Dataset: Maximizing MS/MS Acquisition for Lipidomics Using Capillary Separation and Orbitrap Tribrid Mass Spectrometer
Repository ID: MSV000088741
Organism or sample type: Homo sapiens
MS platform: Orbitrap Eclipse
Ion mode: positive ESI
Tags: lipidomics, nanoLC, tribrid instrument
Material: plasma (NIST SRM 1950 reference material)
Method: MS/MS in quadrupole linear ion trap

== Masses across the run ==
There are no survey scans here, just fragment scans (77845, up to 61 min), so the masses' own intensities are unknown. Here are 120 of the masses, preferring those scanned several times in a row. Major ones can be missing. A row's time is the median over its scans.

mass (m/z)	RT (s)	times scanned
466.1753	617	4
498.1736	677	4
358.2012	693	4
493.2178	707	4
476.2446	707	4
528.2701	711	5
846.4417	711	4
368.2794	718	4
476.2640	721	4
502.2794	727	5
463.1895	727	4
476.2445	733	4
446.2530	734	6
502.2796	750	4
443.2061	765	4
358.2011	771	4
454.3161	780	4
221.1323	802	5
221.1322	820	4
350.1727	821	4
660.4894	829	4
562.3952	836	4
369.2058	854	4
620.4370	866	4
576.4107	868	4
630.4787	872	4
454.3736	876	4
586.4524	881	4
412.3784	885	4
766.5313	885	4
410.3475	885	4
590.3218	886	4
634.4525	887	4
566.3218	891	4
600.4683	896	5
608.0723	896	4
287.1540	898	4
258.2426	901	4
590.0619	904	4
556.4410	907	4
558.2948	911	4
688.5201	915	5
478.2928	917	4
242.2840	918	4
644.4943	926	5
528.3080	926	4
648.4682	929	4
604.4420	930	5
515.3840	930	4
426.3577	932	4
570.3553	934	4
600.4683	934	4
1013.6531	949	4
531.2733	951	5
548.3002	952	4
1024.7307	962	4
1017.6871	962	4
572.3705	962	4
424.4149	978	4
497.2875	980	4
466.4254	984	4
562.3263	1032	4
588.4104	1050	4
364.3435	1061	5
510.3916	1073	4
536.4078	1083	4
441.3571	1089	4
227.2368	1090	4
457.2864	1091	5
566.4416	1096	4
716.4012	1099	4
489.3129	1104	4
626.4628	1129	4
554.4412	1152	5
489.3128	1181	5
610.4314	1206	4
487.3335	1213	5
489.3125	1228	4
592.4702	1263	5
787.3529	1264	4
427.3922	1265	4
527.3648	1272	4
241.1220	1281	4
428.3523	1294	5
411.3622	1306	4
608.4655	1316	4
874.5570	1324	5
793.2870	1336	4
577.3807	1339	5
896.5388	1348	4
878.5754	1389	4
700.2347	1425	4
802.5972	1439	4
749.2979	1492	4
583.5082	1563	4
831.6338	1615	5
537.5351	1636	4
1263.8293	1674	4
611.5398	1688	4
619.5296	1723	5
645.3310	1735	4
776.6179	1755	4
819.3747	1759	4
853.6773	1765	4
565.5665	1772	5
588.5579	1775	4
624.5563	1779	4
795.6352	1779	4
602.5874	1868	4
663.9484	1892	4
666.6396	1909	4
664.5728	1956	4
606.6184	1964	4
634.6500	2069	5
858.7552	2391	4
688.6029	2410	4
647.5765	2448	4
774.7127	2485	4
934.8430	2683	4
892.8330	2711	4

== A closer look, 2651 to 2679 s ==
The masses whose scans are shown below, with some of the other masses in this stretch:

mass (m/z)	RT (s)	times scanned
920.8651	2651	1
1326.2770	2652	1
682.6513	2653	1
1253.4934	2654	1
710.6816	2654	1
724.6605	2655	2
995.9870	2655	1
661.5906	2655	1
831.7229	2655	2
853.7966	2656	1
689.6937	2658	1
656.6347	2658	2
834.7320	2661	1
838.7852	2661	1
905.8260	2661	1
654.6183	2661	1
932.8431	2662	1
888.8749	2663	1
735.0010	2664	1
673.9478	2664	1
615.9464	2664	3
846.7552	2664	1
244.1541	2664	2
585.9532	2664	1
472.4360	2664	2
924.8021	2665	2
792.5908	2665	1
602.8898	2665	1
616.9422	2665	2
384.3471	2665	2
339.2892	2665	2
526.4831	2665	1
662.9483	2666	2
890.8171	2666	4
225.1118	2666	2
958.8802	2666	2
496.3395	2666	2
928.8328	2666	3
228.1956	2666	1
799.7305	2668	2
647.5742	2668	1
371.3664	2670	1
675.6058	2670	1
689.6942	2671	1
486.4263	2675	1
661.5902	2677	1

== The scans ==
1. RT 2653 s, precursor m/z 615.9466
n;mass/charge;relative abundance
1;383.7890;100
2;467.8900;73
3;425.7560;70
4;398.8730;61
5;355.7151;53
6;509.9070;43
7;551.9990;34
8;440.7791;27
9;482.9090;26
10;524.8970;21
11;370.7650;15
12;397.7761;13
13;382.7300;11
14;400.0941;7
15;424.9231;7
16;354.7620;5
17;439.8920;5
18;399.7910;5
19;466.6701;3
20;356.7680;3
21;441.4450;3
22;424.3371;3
Reads as inorganic or metal-containing ion.

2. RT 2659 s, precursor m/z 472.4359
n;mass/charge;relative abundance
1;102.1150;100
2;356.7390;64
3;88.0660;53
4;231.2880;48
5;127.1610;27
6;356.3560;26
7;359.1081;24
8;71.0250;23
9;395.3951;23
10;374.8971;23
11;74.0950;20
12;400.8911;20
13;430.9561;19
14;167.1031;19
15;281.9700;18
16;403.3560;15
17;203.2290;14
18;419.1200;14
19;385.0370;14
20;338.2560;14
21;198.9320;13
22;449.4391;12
Tentative composition C28H58NO4+. A better scan would help confirm this. Some main peaks are unassigned, so the spectrum may be mixed.

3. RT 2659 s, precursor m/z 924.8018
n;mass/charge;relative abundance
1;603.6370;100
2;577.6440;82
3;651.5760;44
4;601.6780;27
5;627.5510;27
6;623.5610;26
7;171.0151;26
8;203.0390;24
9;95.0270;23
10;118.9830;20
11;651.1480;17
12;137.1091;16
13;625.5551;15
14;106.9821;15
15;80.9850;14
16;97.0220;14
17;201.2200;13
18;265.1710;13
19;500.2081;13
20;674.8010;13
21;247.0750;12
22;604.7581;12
Composition C57H107NNaO6+; not identified further. This ion alone may not settle the call.

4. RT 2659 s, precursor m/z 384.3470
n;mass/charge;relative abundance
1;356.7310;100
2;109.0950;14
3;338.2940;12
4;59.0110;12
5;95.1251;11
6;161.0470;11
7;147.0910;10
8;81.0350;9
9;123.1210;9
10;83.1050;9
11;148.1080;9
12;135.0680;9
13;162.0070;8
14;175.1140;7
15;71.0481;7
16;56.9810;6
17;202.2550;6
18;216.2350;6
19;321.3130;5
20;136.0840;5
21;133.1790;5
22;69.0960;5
Tentative composition C23H46NO3+. Some main peaks are unassigned, so the spectrum may be mixed.

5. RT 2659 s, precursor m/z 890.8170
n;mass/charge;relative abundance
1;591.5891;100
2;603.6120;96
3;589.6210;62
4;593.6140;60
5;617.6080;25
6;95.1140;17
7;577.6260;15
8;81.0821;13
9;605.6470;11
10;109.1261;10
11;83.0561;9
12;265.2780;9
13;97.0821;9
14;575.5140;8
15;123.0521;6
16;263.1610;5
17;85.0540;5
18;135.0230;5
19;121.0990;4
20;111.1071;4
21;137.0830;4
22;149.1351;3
Tentative composition C56H108NO6+.

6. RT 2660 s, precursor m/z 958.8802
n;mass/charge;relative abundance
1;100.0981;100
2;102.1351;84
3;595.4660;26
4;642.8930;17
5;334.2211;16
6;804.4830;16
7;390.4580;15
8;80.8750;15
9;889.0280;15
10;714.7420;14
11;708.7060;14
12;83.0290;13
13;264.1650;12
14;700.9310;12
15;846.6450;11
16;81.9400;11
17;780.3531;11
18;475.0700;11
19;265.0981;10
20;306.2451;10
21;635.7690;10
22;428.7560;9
Tentative composition C61H116NO6+. Some main peaks are unassigned, so the spectrum may be mixed.

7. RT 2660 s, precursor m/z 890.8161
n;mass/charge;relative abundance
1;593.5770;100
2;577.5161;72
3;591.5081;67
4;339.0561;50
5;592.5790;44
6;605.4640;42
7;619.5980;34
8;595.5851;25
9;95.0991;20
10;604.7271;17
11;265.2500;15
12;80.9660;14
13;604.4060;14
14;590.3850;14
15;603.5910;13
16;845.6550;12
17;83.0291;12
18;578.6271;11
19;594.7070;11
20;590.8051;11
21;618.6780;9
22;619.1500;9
Tentative composition C56H108NO6+.

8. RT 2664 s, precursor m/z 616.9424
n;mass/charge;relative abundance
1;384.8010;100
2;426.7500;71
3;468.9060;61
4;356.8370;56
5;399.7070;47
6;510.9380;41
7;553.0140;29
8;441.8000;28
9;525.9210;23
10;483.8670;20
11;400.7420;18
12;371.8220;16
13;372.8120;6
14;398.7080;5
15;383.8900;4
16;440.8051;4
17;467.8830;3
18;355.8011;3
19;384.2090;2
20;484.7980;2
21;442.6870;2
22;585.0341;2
Reads as inorganic or metal-containing ion.

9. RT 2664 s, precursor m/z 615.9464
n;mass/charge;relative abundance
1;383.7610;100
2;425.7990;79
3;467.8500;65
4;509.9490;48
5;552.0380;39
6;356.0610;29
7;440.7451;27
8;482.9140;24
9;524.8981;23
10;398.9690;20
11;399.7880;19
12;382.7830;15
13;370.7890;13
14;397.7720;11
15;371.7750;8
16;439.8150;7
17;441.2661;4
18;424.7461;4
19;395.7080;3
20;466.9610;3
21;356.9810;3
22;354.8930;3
Reads as inorganic or metal-containing ion.

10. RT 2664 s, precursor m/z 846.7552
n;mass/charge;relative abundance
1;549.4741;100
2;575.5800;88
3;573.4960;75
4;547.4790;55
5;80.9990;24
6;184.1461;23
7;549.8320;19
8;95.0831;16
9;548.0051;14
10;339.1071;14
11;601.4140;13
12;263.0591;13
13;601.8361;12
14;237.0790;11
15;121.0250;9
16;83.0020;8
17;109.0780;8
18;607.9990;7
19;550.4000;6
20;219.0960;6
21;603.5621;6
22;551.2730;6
Tentative composition C53H100NO6+. Class: Glycerolipids.
Annotated peaks:
549.4741 C34H63NO4+•

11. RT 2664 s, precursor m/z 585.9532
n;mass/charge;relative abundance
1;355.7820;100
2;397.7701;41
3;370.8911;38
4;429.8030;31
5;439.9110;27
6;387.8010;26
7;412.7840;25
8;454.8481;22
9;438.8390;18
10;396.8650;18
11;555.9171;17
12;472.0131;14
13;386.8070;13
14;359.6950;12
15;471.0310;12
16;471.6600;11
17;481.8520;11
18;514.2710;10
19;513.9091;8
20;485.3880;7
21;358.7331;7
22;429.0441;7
Reads as inorganic or metal-containing ion.

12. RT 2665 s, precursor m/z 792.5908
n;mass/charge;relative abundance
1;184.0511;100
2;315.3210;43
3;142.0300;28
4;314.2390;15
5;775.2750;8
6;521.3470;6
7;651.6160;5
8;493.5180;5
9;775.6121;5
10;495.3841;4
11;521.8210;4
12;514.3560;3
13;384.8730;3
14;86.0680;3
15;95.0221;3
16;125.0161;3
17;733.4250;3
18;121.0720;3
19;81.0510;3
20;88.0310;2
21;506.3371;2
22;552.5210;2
Tentatively the lipid PC 38:4 (C46H84NO8P, [M+H-H2O]+).

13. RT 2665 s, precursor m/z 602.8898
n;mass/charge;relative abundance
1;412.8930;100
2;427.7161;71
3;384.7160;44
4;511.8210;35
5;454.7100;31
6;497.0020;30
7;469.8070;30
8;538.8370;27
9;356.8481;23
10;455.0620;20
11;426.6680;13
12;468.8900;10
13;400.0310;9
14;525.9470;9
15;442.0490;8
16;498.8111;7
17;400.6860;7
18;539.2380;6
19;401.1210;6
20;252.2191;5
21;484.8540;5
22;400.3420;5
Reads as inorganic or metal-containing ion.

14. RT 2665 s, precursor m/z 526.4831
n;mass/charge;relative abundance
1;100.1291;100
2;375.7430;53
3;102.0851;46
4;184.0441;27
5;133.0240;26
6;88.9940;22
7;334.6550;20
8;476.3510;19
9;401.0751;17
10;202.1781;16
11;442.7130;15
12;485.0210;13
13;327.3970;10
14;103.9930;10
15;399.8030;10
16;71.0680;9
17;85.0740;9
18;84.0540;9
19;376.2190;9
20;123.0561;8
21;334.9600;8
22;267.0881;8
Tentative composition C32H64NO4+. A better scan would help confirm this. Some main peaks are unassigned, so the spectrum may be mixed.

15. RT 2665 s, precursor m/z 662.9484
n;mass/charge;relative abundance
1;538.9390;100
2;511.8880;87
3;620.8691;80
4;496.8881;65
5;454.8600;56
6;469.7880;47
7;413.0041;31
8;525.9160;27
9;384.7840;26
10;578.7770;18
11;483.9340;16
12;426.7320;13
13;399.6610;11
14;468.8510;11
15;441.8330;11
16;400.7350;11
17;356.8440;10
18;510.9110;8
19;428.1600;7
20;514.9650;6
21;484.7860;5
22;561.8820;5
Reads as inorganic or metal-containing ion.

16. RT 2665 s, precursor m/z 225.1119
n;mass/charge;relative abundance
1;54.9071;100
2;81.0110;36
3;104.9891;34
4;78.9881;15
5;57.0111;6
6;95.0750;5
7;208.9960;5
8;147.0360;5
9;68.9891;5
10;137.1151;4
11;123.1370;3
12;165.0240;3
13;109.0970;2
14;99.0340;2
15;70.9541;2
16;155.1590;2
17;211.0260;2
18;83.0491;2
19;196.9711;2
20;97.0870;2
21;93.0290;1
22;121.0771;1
Composition C12H17O4+; not identified further. A better scan would help confirm this.

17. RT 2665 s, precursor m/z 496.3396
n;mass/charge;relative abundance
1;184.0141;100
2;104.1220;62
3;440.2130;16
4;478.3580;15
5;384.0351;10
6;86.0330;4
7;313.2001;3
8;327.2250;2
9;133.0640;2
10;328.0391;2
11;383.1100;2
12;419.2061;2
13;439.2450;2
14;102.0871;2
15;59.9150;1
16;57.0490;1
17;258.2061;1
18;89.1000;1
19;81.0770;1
Composition C24H51NO7P+; not identified further. A better scan would help confirm this.

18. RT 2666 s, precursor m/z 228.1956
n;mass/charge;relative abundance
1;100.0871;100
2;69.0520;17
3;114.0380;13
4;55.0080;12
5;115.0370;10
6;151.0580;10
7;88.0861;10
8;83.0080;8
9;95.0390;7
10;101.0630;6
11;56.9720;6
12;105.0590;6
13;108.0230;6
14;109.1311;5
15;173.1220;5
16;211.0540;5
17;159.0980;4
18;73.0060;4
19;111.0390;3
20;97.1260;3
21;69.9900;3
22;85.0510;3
Tentative composition C13H26NO2+.

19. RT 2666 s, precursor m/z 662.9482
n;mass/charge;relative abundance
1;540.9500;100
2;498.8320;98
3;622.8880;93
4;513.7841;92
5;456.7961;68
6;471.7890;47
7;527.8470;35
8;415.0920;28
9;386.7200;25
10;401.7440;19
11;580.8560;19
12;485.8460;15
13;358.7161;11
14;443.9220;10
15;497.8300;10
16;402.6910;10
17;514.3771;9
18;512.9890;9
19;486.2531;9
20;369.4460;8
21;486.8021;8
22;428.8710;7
Reads as inorganic or metal-containing ion.

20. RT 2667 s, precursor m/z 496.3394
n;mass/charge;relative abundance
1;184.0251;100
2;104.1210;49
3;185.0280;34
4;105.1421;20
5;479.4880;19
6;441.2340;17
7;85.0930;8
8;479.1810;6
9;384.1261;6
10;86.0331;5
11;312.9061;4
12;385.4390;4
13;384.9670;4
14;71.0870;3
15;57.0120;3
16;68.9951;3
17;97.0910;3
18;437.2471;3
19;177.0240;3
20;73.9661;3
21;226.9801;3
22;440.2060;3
Composition C24H51NO7P+; not identified further. A better scan would help confirm this. Some main peaks are unassigned, so the spectrum may be mixed.

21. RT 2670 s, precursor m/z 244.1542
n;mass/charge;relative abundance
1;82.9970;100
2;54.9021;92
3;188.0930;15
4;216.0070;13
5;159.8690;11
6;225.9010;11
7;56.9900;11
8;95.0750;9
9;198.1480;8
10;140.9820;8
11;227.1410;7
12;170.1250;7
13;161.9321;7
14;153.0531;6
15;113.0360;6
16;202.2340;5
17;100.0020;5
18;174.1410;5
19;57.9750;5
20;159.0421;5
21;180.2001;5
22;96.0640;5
Tentative composition C12H22NO4+. Some main peaks are unassigned, so the spectrum may be mixed.

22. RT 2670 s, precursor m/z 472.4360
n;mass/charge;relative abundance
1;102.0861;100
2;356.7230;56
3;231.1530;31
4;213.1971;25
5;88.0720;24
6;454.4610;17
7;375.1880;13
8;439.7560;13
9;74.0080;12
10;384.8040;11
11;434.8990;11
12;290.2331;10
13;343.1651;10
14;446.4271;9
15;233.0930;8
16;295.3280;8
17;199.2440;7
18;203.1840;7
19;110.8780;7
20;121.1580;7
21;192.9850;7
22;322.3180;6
Tentative composition C28H58NO4+. Some main peaks are unassigned, so the spectrum may be mixed.

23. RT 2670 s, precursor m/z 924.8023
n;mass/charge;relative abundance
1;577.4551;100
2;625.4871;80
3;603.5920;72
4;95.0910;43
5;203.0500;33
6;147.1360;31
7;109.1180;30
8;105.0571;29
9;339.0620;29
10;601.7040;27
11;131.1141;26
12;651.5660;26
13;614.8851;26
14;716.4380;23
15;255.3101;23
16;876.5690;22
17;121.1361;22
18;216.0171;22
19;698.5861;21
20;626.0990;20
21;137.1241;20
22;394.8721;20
Tentative composition C59H106NO6+. Some main peaks are unassigned, so the spectrum may be mixed.

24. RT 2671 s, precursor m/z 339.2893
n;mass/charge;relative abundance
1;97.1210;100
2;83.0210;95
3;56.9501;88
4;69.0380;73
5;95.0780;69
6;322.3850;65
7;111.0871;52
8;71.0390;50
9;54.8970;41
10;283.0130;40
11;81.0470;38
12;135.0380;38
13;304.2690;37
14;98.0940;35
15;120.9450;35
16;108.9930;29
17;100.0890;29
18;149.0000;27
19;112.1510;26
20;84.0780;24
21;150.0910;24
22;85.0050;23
Not annotated.

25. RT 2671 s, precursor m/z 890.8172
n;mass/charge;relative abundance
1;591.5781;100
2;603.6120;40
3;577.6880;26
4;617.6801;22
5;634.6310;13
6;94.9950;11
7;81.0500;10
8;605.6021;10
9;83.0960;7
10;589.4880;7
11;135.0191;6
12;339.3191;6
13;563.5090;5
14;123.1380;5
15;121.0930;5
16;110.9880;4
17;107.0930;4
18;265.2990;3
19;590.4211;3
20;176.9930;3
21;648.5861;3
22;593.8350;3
Tentative composition C56H108NO6+.

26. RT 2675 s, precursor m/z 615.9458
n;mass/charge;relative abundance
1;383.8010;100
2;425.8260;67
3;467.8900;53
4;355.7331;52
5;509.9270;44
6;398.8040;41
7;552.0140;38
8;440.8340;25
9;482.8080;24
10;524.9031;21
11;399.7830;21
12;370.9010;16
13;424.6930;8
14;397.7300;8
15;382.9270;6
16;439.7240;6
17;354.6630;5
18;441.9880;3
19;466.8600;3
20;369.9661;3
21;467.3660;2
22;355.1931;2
Reads as inorganic or metal-containing ion.

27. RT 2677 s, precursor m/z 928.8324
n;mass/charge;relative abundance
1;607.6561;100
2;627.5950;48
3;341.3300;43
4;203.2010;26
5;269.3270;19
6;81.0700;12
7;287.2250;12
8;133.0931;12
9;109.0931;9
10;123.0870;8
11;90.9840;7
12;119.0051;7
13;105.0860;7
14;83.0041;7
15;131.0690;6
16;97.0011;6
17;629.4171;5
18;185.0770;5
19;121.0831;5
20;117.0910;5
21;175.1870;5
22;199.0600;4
Tentative composition C59H110NO6+.

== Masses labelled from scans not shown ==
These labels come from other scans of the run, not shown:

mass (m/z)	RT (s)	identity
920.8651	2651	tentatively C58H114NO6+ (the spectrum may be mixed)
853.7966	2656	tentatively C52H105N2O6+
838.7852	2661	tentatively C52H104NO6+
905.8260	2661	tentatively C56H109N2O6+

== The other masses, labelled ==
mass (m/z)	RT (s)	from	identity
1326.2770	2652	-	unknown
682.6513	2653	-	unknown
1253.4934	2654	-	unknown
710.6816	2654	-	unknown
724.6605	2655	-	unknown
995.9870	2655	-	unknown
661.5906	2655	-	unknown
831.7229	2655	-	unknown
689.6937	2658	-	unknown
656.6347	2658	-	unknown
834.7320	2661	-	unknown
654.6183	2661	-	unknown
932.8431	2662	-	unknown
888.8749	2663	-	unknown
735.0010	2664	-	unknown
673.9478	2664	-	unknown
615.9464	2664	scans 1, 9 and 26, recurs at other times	probably an inorganic or metal-containing ion (perhaps background, or a peak's tail)
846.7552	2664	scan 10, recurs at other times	tentatively C53H100NO6+ (perhaps background, or a peak's tail)
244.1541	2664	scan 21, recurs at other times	tentatively C12H22NO4+ (the spectrum may be mixed) (perhaps background, or a peak's tail)
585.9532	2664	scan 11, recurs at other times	probably an inorganic or metal-containing ion (perhaps background, or a peak's tail)
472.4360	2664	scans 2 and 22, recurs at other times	tentatively C28H58NO4+ (the spectrum may be mixed) (perhaps background, or a peak's tail)
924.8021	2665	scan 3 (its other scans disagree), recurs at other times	probably C57H107NNaO6+ (perhaps background, or a peak's tail)
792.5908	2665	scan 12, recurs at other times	tentatively PC 38:4, C46H84NO8P [M+H-H2O]+ (perhaps background, or a peak's tail)
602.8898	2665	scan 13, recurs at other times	probably an inorganic or metal-containing ion (perhaps background, or a peak's tail)
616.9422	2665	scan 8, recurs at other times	probably an inorganic or metal-containing ion (perhaps background, or a peak's tail)
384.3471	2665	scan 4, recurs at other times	tentatively C23H46NO3+ (the spectrum may be mixed) (perhaps background, or a peak's tail)
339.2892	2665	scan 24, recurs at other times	unknown (perhaps background, or a peak's tail)
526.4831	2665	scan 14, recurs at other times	tentatively C32H64NO4+ (the spectrum may be mixed) (perhaps background, or a peak's tail)
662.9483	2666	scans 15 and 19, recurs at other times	probably an inorganic or metal-containing ion (perhaps background, or a peak's tail)
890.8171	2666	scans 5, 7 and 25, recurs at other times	tentatively C56H108NO6+ (perhaps background, or a peak's tail)
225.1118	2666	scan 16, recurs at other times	probably C12H17O4+ (perhaps background, or a peak's tail)
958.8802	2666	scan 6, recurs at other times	tentatively C61H116NO6+ (the spectrum may be mixed) (perhaps background, or a peak's tail)
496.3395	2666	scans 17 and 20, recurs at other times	probably C24H51NO7P+ (perhaps background, or a peak's tail)
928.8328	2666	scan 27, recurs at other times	tentatively C59H110NO6+ (perhaps background, or a peak's tail)
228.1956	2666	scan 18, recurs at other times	tentatively C13H26NO2+ (perhaps background, or a peak's tail)
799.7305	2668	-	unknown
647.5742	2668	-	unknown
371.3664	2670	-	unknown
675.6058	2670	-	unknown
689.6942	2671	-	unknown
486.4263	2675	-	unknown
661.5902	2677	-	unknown